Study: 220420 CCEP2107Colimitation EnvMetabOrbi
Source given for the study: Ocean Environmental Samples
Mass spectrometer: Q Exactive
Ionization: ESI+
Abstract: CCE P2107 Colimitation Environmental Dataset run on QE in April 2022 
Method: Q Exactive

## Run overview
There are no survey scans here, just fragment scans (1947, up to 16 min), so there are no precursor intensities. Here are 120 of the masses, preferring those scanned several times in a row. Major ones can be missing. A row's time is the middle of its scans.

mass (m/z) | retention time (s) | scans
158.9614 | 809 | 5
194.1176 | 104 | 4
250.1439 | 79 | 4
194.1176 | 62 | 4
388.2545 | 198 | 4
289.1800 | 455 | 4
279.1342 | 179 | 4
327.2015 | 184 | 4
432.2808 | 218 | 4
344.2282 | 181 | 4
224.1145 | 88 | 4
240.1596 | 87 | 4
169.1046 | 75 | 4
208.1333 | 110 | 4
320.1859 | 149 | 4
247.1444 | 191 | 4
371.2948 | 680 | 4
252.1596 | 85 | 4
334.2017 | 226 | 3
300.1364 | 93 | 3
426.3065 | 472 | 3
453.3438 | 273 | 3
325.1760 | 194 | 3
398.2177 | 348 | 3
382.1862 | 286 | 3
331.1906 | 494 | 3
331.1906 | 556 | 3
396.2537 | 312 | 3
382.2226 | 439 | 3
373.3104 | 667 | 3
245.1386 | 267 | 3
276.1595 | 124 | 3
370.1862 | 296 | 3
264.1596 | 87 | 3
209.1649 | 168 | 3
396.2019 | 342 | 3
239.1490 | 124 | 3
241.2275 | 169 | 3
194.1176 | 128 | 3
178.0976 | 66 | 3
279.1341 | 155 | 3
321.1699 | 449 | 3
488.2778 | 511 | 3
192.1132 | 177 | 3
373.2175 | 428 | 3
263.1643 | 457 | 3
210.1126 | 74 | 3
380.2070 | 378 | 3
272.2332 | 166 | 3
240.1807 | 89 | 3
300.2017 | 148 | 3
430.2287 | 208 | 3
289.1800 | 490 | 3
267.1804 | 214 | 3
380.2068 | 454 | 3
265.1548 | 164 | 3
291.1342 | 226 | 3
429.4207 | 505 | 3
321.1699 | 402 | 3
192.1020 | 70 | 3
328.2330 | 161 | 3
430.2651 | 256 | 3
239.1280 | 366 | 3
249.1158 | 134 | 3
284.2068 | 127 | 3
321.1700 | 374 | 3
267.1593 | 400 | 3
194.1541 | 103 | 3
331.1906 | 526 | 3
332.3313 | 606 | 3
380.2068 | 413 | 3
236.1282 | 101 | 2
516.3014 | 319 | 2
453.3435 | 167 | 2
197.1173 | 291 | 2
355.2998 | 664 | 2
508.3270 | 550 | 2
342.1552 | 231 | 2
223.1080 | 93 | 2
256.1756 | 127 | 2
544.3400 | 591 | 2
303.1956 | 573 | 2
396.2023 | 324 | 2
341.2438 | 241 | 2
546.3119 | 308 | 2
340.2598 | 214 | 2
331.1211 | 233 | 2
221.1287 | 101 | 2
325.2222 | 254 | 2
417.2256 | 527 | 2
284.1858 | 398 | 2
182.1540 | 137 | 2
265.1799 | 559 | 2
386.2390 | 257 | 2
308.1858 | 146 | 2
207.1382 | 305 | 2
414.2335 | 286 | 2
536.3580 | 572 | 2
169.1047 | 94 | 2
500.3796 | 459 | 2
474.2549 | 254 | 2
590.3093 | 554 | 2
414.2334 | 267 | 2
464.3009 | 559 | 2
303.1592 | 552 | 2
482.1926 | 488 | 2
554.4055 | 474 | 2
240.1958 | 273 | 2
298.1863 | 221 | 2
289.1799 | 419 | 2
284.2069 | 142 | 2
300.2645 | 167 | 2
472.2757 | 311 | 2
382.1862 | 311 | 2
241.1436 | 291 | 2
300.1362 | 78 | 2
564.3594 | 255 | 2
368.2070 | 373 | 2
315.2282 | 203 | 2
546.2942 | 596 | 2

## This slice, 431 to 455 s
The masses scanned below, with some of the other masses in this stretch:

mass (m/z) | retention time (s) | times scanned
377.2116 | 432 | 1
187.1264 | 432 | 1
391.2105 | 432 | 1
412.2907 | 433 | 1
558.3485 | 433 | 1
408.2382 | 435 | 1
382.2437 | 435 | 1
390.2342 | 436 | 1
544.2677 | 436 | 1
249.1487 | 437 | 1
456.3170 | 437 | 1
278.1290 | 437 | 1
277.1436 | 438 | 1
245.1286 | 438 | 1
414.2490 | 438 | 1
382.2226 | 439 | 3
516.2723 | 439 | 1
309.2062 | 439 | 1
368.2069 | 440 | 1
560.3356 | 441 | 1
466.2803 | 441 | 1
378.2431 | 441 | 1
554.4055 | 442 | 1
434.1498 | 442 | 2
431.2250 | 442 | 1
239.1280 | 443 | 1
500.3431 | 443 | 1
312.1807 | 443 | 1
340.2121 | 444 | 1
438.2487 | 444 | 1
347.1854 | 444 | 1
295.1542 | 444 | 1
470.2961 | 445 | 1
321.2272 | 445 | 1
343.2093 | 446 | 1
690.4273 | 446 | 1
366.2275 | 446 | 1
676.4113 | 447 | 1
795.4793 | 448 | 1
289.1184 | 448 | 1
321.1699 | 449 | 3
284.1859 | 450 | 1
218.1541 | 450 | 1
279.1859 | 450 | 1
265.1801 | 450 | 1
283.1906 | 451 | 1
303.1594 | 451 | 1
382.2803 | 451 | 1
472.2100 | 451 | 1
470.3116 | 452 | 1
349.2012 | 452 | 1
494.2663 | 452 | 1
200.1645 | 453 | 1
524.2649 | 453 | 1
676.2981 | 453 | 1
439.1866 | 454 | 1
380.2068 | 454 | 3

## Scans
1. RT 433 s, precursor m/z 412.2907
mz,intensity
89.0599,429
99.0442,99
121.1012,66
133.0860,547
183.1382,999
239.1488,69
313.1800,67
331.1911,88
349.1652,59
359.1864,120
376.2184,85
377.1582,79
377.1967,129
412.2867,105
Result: Likely formula C19H38O8 ([M+NH4]+, ion C19H42NO8+). Estimated probability 0.95.
Peaks:
  412.2867 C19H42NO8+ precursor
  239.1488 C10H23O6+ loss of C9H19NO2
  183.1382 C11H19O2+
  133.0860 C6H13O3+
  99.0442 C5H7O2+
  89.0599 C4H9O2+

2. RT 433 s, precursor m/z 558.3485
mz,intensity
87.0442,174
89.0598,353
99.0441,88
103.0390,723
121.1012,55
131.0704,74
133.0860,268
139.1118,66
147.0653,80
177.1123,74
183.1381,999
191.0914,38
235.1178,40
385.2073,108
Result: Likely formula C25H48O12 ([M+NH4]+, ion C25H52NO12+). Estimated probability 0.98.
Peaks:
  385.2073 C16H33O10+ loss of C9H19NO2
  235.1178 C10H19O6+
  183.1381 C11H19O2+
  177.1123 C8H17O4+
  147.0653 C6H11O4+
  139.1118 C9H15O+
  133.0860 C6H13O3+
  131.0704 C6H11O3+
  103.0390 C4H7O3+
  99.0441 C5H7O2+
  89.0598 C4H9O2+
  87.0442 C4H7O2+

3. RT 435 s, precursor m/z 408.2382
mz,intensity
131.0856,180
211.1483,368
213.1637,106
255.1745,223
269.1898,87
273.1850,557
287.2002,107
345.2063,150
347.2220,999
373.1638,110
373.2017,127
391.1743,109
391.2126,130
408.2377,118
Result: Likely formula C22H30O6 ([M+NH4]+, ion C22H34NO6+). Estimated probability 0.98.
Peaks:
  408.2377 C22H34NO6+ precursor
  391.2126 C22H31O6+ loss of NH3
  373.2017 C22H29O5+ loss of H2O + NH3
  347.2220 C21H31O4+ loss of CH3NO2
  345.2063 C21H29O4+ loss of CH5NO2
  287.2002 C19H27O2+ loss of C3H7NO4
  273.1850 C18H25O2+ loss of C4H9NO4
  269.1898 C19H25O+ loss of C3H9NO5
  255.1745 C18H23O+ loss of C4H11NO5
  213.1637 C16H21+ loss of C6H13NO6
  211.1483 C16H19+ loss of C6H15NO6
  131.0856 C10H11+

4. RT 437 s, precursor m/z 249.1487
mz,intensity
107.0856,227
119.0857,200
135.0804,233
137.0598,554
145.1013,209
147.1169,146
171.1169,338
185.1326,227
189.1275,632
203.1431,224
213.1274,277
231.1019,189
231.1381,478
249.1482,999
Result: Likely formula C15H20O3 ([M+H]+, ion C15H21O3+). Estimated probability 0.79.
Peaks:
  249.1482 C15H21O3+ precursor
  231.1381 C15H19O2+ loss of H2O
  213.1274 C15H17O+ loss of 2 H2O
  203.1431 C14H19O+ loss of CH2O2
  189.1275 C13H17O+ loss of C2H4O2
  185.1326 C14H17+ loss of CH2O2 + H2O
  171.1169 C13H15+ loss of C2H6O3
  147.1169 C11H15+ loss of C4H6O3
  145.1013 C11H13+ loss of C4H8O3
  137.0598 C8H9O2+ loss of C7H12O
  135.0804 C9H11O+ loss of C6H10O2
  119.0857 C9H11+ loss of C6H10O3
  107.0856 C8H11+ loss of C7H10O3

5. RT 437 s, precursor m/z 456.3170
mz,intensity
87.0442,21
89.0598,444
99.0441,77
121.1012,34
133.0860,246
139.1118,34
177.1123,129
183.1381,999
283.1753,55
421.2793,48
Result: Likely formula C21H42O9 ([M+NH4]+, ion C21H46NO9+). Estimated probability 0.97. Likely class: Fatty Acyls.
Peaks:
  421.2793 C21H41O8+ loss of H2O + NH3
  283.1753 C12H27O7+ loss of C9H19NO2
  183.1381 C11H19O2+
  177.1123 C8H17O4+
  133.0860 C6H13O3+
  99.0441 C5H7O2+
  89.0598 C4H9O2+

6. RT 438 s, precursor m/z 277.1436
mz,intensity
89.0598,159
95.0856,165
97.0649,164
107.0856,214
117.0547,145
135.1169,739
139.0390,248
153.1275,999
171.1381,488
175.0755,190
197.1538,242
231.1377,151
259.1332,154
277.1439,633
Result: Composition C16H21O4+; not identified further. Estimated probability 0.99.
Peaks:
  277.1439 C16H21O4+ precursor
  259.1332 C16H19O3+ loss of H2O
  231.1377 C15H19O2+ loss of CH2O2
  175.0755 C11H11O2+ loss of C5H10O2
  153.1275 C10H17O+ loss of C6H4O3
  139.0390 C7H7O3+ loss of C9H14O
  135.1169 C10H15+ loss of C6H6O4
  117.0547 C5H9O3+ loss of C11H12O
  107.0856 C8H11+ loss of C8H10O4
  97.0649 C6H9O+ loss of C10H12O3
  95.0856 C7H11+ loss of C9H10O4

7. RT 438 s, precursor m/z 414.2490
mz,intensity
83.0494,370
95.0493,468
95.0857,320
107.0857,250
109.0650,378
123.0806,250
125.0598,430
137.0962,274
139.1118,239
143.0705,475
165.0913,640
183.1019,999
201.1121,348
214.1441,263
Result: Composition C21H36NO7+; not identified further. Estimated probability 1.00.
Peaks:
  214.1441 C11H20NO3+
  201.1121 C10H17O4+
  183.1019 C10H15O3+
  165.0913 C10H13O2+
  143.0705 C7H11O3+
  139.1118 C9H15O+
  137.0962 C9H13O+
  125.0598 C7H9O2+
  123.0806 C8H11O+
  109.0650 C7H9O+
  107.0857 C8H11+
  95.0857 C7H11+
  95.0493 C6H7O+
  83.0494 C5H7O+

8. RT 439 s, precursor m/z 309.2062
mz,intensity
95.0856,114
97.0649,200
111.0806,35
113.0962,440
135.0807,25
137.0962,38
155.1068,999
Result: Composition C18H29O4+; not identified further. Estimated probability 0.99. Likely class: Organooxygen compounds.
Peaks:
  155.1068 C9H15O2+ loss of C9H14O2
  113.0962 C7H13O+ loss of C11H16O3
  97.0649 C6H9O+
  95.0856 C7H11+

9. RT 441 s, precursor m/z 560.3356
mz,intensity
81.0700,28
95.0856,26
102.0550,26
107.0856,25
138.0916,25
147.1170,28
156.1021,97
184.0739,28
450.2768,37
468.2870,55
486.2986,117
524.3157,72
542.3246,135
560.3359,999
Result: Ion C28H51NO8P+; neutral C28H50NO8P, RDBE 5; structure open.
Peaks:
  560.3359 C28H51NO8P+ precursor
  542.3246 C28H49NO7P+ loss of H2O
  486.2986 C25H45NO6P+ loss of C3H6O2
  468.2870 C25H43NO5P+ loss of C3H8O3
  450.2768 C25H41NO4P+
  184.0739 C5H15NO4P+
  156.1021 C8H14NO2+
  147.1170 C11H15+
  138.0916 C8H12NO+
  107.0856 C8H11+
  102.0550 C4H8NO2+
  95.0856 C7H11+
  81.0700 C6H9+

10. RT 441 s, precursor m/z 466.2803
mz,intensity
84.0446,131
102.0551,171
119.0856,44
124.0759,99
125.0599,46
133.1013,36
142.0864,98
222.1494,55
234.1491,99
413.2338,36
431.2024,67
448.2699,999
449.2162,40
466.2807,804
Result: Composition C25H40NO7+; not identified further. Estimated probability 1.00.
Peaks:
  466.2807 C25H40NO7+ precursor
  448.2699 C25H38NO6+ loss of H2O
  234.1491 C14H20NO2+
  222.1494 C13H20NO2+
  142.0864 C7H12NO2+
  125.0599 C7H9O2+
  124.0759 C7H10NO+
  119.0856 C9H11+
  102.0551 C4H8NO2+
  84.0446 C4H6NO+

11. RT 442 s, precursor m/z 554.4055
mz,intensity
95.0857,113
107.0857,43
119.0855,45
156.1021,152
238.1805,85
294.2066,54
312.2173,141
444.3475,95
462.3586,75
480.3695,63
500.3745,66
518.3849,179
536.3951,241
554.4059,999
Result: Likely formula C31H55NO7 ([M+H]+, ion C31H56NO7+). Estimated probability 0.89.
Peaks:
  554.4059 C31H56NO7+ precursor
  536.3951 C31H54NO6+ loss of H2O
  518.3849 C31H52NO5+ loss of 2 H2O
  500.3745 C31H50NO4+ loss of 3 H2O
  480.3695 C28H50NO5+ loss of C3H6O2
  462.3586 C28H48NO4+ loss of C3H8O3
  444.3475 C28H46NO3+
  312.2173 C17H30NO4+
  294.2066 C17H28NO3+
  238.1805 C14H24NO2+
  156.1021 C8H14NO2+
  119.0855 C9H11+
  107.0857 C8H11+
  95.0857 C7H11+

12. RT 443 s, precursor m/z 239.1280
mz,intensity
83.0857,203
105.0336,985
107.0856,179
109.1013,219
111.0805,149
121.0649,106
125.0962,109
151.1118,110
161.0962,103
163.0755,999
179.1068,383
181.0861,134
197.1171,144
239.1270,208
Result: Likely formula C13H18O4 ([M+H]+, ion C13H19O4+). Estimated probability 0.97. Likely class: Benzene and substituted derivatives.
Peaks:
  239.1270 C13H19O4+ precursor
  197.1171 C11H17O3+ loss of C2H2O
  181.0861 C10H13O3+ loss of C3H6O
  179.1068 C11H15O2+ loss of C2H4O2
  163.0755 C10H11O2+ loss of C3H8O2
  161.0962 C11H13O+ loss of C2H6O3
  151.1118 C10H15O+ loss of C3H4O3
  125.0962 C8H13O+ loss of C5H6O3
  121.0649 C8H9O+ loss of C5H10O3
  111.0805 C7H11O+ loss of C6H8O3
  109.1013 C8H13+ loss of C5H6O4
  107.0856 C8H11+ loss of C5H8O4
  105.0336 C7H5O+ loss of C6H14O3
  83.0857 C6H11+ loss of C7H8O4

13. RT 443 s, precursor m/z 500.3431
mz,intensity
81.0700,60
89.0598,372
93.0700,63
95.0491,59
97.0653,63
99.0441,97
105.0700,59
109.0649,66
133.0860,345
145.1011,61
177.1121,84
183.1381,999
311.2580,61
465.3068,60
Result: Likely formula C23H46O10 ([M+NH4]+, ion C23H50NO10+). Estimated probability 0.95. Likely class: Fatty Acyls.
Peaks:
  465.3068 C23H45O9+ loss of H2O + NH3
  183.1381 C11H19O2+
  177.1121 C8H17O4+
  145.1011 C11H13+
  133.0860 C6H13O3+
  109.0649 C7H9O+
  105.0700 C8H9+
  99.0441 C5H7O2+
  97.0653 C6H9O+
  95.0491 C6H7O+
  93.0700 C7H9+
  89.0598 C4H9O2+
  81.0700 C6H9+

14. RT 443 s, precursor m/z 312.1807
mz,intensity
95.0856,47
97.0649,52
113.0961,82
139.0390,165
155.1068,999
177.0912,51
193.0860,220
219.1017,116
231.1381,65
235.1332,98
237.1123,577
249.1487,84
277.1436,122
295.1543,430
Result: Likely formula C16H22O5 ([M+NH4]+, ion C16H26NO5+). Estimated probability 0.99.
Peaks:
  295.1543 C16H23O5+ loss of NH3
  277.1436 C16H21O4+ loss of H2O + NH3
  249.1487 C15H21O3+ loss of CH5NO2
  237.1123 C13H17O4+ loss of C3H9NO
  235.1332 C14H19O3+ loss of C2H7NO2
  231.1381 C15H19O2+
  219.1017 C13H15O3+
  193.0860 C11H13O3+ loss of C5H13NO2
  177.0912 C11H13O2+ loss of C5H13NO3
  155.1068 C9H15O2+ loss of C7H11NO3
  139.0390 C7H7O3+ loss of C9H19NO2
  113.0961 C7H13O+ loss of C9H13NO4
  97.0649 C6H9O+
  95.0856 C7H11+

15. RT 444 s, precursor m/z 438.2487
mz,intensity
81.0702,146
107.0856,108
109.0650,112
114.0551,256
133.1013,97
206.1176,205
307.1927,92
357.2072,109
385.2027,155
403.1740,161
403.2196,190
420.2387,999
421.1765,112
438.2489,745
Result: Ion formula probably C23H36NO7+. Estimated probability 0.75.
Peaks:
  438.2489 C23H36NO7+ precursor
  420.2387 C23H34NO6+ loss of H2O
  357.2072 C22H29O4+
  206.1176 C12H16NO2+
  133.1013 C10H13+
  114.0551 C5H8NO2+
  109.0650 C7H9O+
  107.0856 C8H11+
  81.0702 C6H9+

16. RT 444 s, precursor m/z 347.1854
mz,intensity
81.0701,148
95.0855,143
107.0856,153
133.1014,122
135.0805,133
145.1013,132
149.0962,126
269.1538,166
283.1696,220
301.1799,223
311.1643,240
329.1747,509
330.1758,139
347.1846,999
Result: Composition C20H27O5+; not identified further. Estimated probability 1.00.
Peaks:
  347.1846 C20H27O5+ precursor
  329.1747 C20H25O4+ loss of H2O
  311.1643 C20H23O3+ loss of 2 H2O
  301.1799 C19H25O3+ loss of CH2O2
  283.1696 C19H23O2+ loss of CH2O2 + H2O
  269.1538 C18H21O2+ loss of C2H6O3
  149.0962 C10H13O+ loss of C10H14O4
  145.1013 C11H13+
  135.0805 C9H11O+
  133.1014 C10H13+
  107.0856 C8H11+
  95.0855 C7H11+
  81.0701 C6H9+

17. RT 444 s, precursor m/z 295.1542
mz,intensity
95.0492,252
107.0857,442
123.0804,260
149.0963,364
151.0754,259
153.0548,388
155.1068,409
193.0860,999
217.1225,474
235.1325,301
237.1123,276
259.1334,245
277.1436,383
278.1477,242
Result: Comes out with scan 14, and together they fit one molecule, C16H22O5, as [M+NH4]+ there and [M+H]+ here. That would make the ion C16H23O5+.
Peaks:
  277.1436 C16H21O4+ loss of H2O
  259.1334 C16H19O3+ loss of 2 H2O
  237.1123 C13H17O4+ loss of C3H6O
  235.1325 C14H19O3+ loss of C2H4O2
  217.1225 C14H17O2+ loss of C2H6O3
  193.0860 C11H13O3+ loss of C5H10O2
  155.1068 C9H15O2+ loss of C7H8O3
  153.0548 C8H9O3+ loss of C8H14O2
  151.0754 C9H11O2+ loss of C7H12O3
  149.0963 C10H13O+ loss of C6H10O4
  123.0804 C8H11O+ loss of C8H12O4
  107.0857 C8H11+ loss of C8H12O5
  95.0492 C6H7O+

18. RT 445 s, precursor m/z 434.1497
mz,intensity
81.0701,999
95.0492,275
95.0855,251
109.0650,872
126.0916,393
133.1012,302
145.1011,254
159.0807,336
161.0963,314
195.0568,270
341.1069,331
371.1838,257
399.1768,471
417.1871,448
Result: Small ions: 145.1011 C11H13+, 133.1012 C10H13+, 126.0916 C7H12NO+, 109.0650 C7H9O+, 95.0855 C7H11+, 95.0492 C6H7O+, 81.0701 C6H9+. No confident formula. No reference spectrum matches.

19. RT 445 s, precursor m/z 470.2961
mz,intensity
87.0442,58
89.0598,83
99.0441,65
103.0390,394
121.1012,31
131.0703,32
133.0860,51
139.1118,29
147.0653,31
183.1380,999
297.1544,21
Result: Likely formula C21H40O10 ([M+NH4]+, ion C21H44NO10+). Estimated probability 0.90.
Peaks:
  183.1380 C11H19O2+
  133.0860 C6H13O3+
  103.0390 C4H7O3+
  99.0441 C5H7O2+
  89.0598 C4H9O2+
  87.0442 C4H7O2+

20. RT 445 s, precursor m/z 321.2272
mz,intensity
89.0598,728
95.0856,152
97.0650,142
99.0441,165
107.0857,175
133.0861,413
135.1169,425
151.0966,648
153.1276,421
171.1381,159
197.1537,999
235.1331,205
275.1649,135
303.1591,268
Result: Likely formula C16H32O6 ([M+H]+, ion C16H33O6+). Estimated probability 0.98.
Peaks:
  171.1381 C10H19O2+ loss of C6H14O4
  153.1276 C10H17O+
  151.0966 C6H15O4+ loss of C10H18O2
  135.1169 C10H15+
  133.0861 C6H13O3+ loss of C10H20O3
  107.0857 C8H11+
  99.0441 C5H7O2+
  97.0650 C6H9O+
  95.0856 C7H11+
  89.0598 C4H9O2+

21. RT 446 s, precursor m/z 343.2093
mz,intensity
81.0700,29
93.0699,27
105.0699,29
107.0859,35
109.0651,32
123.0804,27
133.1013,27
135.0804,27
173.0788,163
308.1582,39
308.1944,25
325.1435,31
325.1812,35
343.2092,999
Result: Comes out with scan 20, and the two masses fit one molecule, C16H32O6, as [M+H]+ there and [M+Na]+ here. The ion is then C16H32NaO6+.
Peaks:
  343.2092 C16H32NaO6+ precursor
  173.0788 C6H14NaO4+ loss of C10H18O2
  135.0804 C9H11O+
  133.1013 C10H13+
  123.0804 C8H11O+
  109.0651 C7H9O+
  107.0859 C8H11+
  105.0699 C8H9+
  93.0699 C7H9+
  81.0700 C6H9+

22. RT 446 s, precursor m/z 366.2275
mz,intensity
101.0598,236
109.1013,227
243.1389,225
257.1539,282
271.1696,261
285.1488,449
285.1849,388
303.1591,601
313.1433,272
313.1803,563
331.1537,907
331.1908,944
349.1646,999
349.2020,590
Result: Likely formula C20H28O5 ([M+NH4]+, ion C20H32NO5+). Estimated probability 0.96.
Peaks:
  349.2020 C20H29O5+ loss of NH3
  331.1908 C20H27O4+ loss of H2O + NH3
  313.1803 C20H25O3+ loss of 2 H2O + NH3
  303.1591 C18H23O4+
  285.1849 C19H25O2+
  285.1488 C18H21O3+
  271.1696 C18H23O2+
  257.1539 C17H21O2+
  109.1013 C8H13+
  101.0598 C5H9O2+

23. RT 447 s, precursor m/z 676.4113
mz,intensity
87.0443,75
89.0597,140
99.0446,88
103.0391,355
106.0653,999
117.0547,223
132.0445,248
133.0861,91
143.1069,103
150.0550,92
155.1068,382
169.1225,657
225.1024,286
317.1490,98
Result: Composition C30H62NO15+; not identified further. Estimated probability 0.93. Likely class: Carboxylic acids and derivatives. This scan alone may not settle the call.
Peaks:
  169.1225 C10H17O2+
  155.1068 C9H15O2+
  150.0550 C8H8NO2+
  143.1069 C8H15O2+
  133.0861 C6H13O3+
  117.0547 C5H9O3+
  103.0391 C4H7O3+
  99.0446 C5H7O2+
  89.0597 C4H9O2+
  87.0443 C4H7O2+

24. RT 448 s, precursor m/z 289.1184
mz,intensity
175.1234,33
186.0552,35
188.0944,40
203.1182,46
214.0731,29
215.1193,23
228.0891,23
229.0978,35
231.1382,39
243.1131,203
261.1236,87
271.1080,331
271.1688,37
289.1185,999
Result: Likely formula C15H16N2O4 ([M+H]+, ion C15H17N2O4+). Estimated probability 0.97.
Peaks:
  289.1185 C15H17N2O4+ precursor
  271.1080 C15H15N2O3+ loss of H2O
  261.1236 C14H17N2O3+ loss of CO
  243.1131 C14H15N2O2+ loss of CH2O2
  229.0978 C13H13N2O2+ loss of C2H4O2
  203.1182 C12H15N2O+ loss of C3H2O3
  188.0944 C11H12N2O+•
  186.0552 C11H8NO2+ loss of C4H9NO2
  175.1234 C11H15N2+ loss of C4H2O4

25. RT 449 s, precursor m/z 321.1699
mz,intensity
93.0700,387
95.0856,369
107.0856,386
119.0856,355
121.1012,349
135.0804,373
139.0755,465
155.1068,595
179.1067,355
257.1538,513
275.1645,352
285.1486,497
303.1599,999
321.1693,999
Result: Composition C18H25O5+; not identified further. Estimated probability 0.99.
Peaks:
  321.1693 C18H25O5+ precursor
  303.1599 C18H23O4+ loss of H2O
  285.1486 C18H21O3+ loss of 2 H2O
  275.1645 C17H23O3+ loss of CH2O2
  257.1538 C17H21O2+ loss of CH2O2 + H2O
  179.1067 C11H15O2+ loss of C7H10O3
  155.1068 C9H15O2+ loss of C9H10O3
  139.0755 C8H11O2+ loss of C10H14O3
  135.0804 C9H11O+ loss of C9H14O4
  119.0856 C9H11+
  107.0856 C8H11+
  95.0856 C7H11+
  93.0700 C7H9+

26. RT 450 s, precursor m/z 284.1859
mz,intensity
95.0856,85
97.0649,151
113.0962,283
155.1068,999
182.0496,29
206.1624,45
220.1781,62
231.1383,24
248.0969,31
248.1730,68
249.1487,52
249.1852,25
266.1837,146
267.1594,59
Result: Likely formula C15H22O4 ([M+NH4]+, ion C15H26NO4+). Estimated probability 0.95.
Peaks:
  267.1594 C15H23O4+ loss of NH3
  249.1487 C15H21O3+ loss of H2O + NH3
  155.1068 C9H15O2+ loss of C6H11NO2
  113.0962 C7H13O+ loss of C8H13NO3
  97.0649 C6H9O+ loss of C9H17NO3
  95.0856 C7H11+ loss of C8H15NO4

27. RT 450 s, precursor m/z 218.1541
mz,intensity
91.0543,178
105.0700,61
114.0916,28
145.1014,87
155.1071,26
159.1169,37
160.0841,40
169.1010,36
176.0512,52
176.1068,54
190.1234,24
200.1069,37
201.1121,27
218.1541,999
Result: Composition C14H20NO+; not identified further. Estimated probability 1.00.
Peaks:
  218.1541 C14H20NO+ precursor
  190.1234 C12H16NO+ loss of C2H4
  176.1068 C11H14NO+ loss of C3H6
  169.1010 C13H13+
  159.1169 C12H15+ loss of C2H5NO
  145.1014 C11H13+ loss of C3H7NO
  114.0916 C6H12NO+ loss of C8H8
  105.0700 C8H9+ loss of C6H11NO
  91.0543 C7H7+ loss of C7H13NO

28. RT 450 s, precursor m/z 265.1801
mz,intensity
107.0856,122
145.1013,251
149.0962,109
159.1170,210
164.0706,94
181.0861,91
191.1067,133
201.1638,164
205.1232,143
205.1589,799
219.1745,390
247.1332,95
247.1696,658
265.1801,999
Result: Composition C16H25O3+; not identified further. Estimated probability 1.00.
Peaks:
  265.1801 C16H25O3+ precursor
  247.1696 C16H23O2+ loss of H2O
  219.1745 C15H23O+ loss of CH2O2
  205.1589 C14H21O+ loss of C2H4O2
  205.1232 C13H17O2+ loss of C3H8O
  201.1638 C15H21+ loss of CH2O2 + H2O
  191.1067 C12H15O2+ loss of C4H10O
  181.0861 C10H13O3+ loss of C6H12
  159.1170 C12H15+ loss of C4H10O3
  149.0962 C10H13O+ loss of C6H12O2
  145.1013 C11H13+ loss of C5H12O3
  107.0856 C8H11+ loss of C8H14O3

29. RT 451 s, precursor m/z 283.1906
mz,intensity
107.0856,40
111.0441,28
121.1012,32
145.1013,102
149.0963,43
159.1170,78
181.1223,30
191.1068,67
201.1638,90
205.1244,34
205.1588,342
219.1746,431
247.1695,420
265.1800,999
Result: Likely formula C16H26O4 ([M+H]+, ion C16H27O4+). Estimated probability 0.98.
Peaks:
  265.1800 C16H25O3+ loss of H2O
  247.1695 C16H23O2+ loss of 2 H2O
  219.1746 C15H23O+ loss of CH2O2 + H2O
  205.1588 C14H21O+ loss of C2H6O3
  201.1638 C15H21+
  149.0963 C10H13O+ loss of C6H14O3
  145.1013 C11H13+

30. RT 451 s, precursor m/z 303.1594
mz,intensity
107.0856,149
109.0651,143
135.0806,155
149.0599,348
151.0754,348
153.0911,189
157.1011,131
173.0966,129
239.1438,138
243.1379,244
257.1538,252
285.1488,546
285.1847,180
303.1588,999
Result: Composition C18H23O4+; not identified further. Estimated probability 1.00.
Peaks:
  303.1588 C18H23O4+ precursor
  285.1488 C18H21O3+ loss of H2O
  257.1538 C17H21O2+ loss of CH2O2
  243.1379 C16H19O2+ loss of C2H4O2
  239.1438 C17H19O+ loss of CH2O2 + H2O
  173.0966 C12H13O+ loss of C6H10O3
  157.1011 C12H13+ loss of C6H10O4
  153.0911 C9H13O2+ loss of C9H10O2
  151.0754 C9H11O2+ loss of C9H12O2
  149.0599 C9H9O2+ loss of C9H14O2
  135.0806 C9H11O+ loss of C9H12O3
  109.0651 C7H9O+ loss of C11H14O3
  107.0856 C8H11+ loss of C10H12O4

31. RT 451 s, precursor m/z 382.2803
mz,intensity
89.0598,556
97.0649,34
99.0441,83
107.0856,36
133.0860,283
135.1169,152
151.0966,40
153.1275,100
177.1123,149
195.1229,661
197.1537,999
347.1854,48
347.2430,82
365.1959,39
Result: Likely formula C18H36O7 ([M+NH4]+, ion C18H40NO7+). Estimated probability 0.93.
Peaks:
  347.2430 C18H35O6+ loss of H2O + NH3
  197.1537 C12H21O2+
  195.1229 C8H19O5+ loss of C10H21NO2
  177.1123 C8H17O4+
  153.1275 C10H17O+
  135.1169 C10H15+
  133.0860 C6H13O3+
  99.0441 C5H7O2+
  89.0598 C4H9O2+

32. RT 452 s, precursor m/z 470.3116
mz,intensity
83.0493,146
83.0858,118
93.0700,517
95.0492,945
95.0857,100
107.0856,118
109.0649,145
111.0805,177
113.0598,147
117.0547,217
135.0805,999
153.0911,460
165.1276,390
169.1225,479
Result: Composition C25H44NO7+; not identified further. Estimated probability 0.99.
Peaks:
  169.1225 C10H17O2+
  165.1276 C11H17O+
  153.0911 C9H13O2+
  135.0805 C9H11O+
  117.0547 C5H9O3+
  113.0598 C6H9O2+
  111.0805 C7H11O+
  109.0649 C7H9O+
  107.0856 C8H11+
  95.0857 C7H11+
  95.0492 C6H7O+
  93.0700 C7H9+
  83.0858 C6H11+
  83.0493 C5H7O+

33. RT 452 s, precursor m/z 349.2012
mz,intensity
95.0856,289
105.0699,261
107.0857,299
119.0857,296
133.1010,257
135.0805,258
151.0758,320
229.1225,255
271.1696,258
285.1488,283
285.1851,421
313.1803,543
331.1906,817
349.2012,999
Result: Likely formula C20H28O5 ([M+H]+, ion C20H29O5+). Estimated probability 0.87.
Peaks:
  349.2012 C20H29O5+ precursor
  331.1906 C20H27O4+ loss of H2O
  313.1803 C20H25O3+ loss of 2 H2O
  285.1851 C19H25O2+ loss of CH2O2 + H2O
  285.1488 C18H21O3+
  271.1696 C18H23O2+ loss of C2H6O3
  229.1225 C15H17O2+ loss of C5H12O3
  151.0758 C9H11O2+ loss of C11H18O3
  135.0805 C9H11O+
  133.1010 C10H13+
  119.0857 C9H11+
  107.0857 C8H11+
  105.0699 C8H9+
  95.0856 C7H11+

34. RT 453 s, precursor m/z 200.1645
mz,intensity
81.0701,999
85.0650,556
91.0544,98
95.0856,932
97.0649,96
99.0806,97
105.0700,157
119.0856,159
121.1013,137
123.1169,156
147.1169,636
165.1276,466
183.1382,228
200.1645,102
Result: Composition C11H22NO2+; not identified further. Estimated probability 0.96.
Peaks:
  200.1645 C11H22NO2+ precursor
  183.1382 C11H19O2+ loss of NH3
  165.1276 C11H17O+ loss of H2O + NH3
  147.1169 C11H15+ loss of 2 H2O + NH3
  123.1169 C9H15+ loss of C2H7NO2
  119.0856 C9H11+
  105.0700 C8H9+
  99.0806 C6H11O+ loss of C5H11NO
  97.0649 C6H9O+ loss of C5H13NO
  95.0856 C7H11+ loss of C4H11NO2
  91.0544 C7H7+
  85.0650 C5H9O+ loss of C6H13NO
  81.0701 C6H9+ loss of C5H13NO2

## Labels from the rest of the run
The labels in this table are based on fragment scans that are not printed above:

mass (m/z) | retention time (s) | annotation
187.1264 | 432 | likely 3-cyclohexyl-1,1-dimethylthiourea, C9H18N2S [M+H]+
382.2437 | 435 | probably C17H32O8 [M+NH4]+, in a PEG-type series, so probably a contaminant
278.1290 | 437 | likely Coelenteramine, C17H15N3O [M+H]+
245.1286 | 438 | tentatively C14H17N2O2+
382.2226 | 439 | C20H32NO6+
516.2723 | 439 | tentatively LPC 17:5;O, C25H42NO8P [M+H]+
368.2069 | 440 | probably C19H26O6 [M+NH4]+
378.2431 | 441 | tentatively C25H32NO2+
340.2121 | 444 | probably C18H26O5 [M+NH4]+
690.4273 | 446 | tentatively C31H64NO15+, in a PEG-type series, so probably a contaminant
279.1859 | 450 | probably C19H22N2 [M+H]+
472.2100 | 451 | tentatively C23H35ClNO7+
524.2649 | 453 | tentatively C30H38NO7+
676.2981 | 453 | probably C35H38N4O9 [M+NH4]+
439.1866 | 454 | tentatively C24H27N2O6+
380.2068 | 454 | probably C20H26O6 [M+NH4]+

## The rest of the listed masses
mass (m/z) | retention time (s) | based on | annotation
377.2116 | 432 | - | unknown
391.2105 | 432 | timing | probably [M+H]+ of the molecule that gives 408.2382 (C22H30O6)
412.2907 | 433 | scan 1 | probably C19H38O8 [M+NH4]+
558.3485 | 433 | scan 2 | probably C25H48O12 [M+NH4]+, in a PEG-type series, so probably a contaminant
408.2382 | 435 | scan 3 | probably C22H30O6 [M+NH4]+
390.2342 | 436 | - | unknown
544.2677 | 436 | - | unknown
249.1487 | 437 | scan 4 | probably C15H20O3 [M+H]+
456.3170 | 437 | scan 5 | probably C21H42O9 [M+NH4]+
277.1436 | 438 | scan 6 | C16H21O4+
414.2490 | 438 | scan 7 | C21H36NO7+
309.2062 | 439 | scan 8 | C18H29O4+
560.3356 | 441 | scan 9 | C28H51NO8P+
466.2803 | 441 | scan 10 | C25H40NO7+
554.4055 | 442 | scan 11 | probably C31H55NO7 [M+H]+
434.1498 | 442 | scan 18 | unknown
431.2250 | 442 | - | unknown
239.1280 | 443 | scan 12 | probably C13H18O4 [M+H]+
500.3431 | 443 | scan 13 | probably C23H46O10 [M+NH4]+
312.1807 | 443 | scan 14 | probably C16H22O5 [M+NH4]+
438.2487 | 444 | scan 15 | tentatively C23H36NO7+
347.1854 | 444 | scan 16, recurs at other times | C20H27O5+ (perhaps background, or a peak's tail)
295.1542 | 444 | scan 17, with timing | probably [M+H]+ of the molecule that gives 312.1807 (C16H22O5)
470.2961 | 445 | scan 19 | probably C21H40O10 [M+NH4]+, in a PEG-type series, so probably a contaminant
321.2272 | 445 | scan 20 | probably C16H32O6 [M+H]+
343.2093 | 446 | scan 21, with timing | probably [M+Na]+ of the molecule that gives 321.2272 (C16H32O6)
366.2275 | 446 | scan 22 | probably C20H28O5 [M+NH4]+
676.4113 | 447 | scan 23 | probably C30H62NO15+
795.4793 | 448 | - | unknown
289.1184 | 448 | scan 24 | probably C15H16N2O4 [M+H]+
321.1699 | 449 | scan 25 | C18H25O5+
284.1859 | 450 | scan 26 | probably C15H22O4 [M+NH4]+
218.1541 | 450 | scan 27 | C14H20NO+
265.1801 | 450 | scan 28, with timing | probably [M+H-H2O]+ of the molecule that gives 283.1906 (C16H26O4)
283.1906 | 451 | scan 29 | probably C16H26O4 [M+H]+
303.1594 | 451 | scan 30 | C18H23O4+
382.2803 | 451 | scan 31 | probably C18H36O7 [M+NH4]+
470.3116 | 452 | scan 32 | C25H44NO7+
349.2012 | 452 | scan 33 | probably C20H28O5 [M+H]+
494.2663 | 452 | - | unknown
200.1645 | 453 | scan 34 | C11H22NO2+

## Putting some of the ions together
- At 435 s, 2 masses probably come from one molecule, C22H30O6: 408.2382 [M+NH4]+ and 391.2105 [M+H]+.
- At 443 s, 2 masses probably come from one molecule, C16H22O5: 312.1807 [M+NH4]+ and 295.1542 [M+H]+.
- At 445 s, 2 masses probably come from one molecule, C16H32O6: 321.2272 [M+H]+ and 343.2093 [M+Na]+.
- At 451 s, 2 masses probably come from one molecule, C16H26O4: 283.1906 [M+H]+ and 265.1801 [M+H-H2O]+.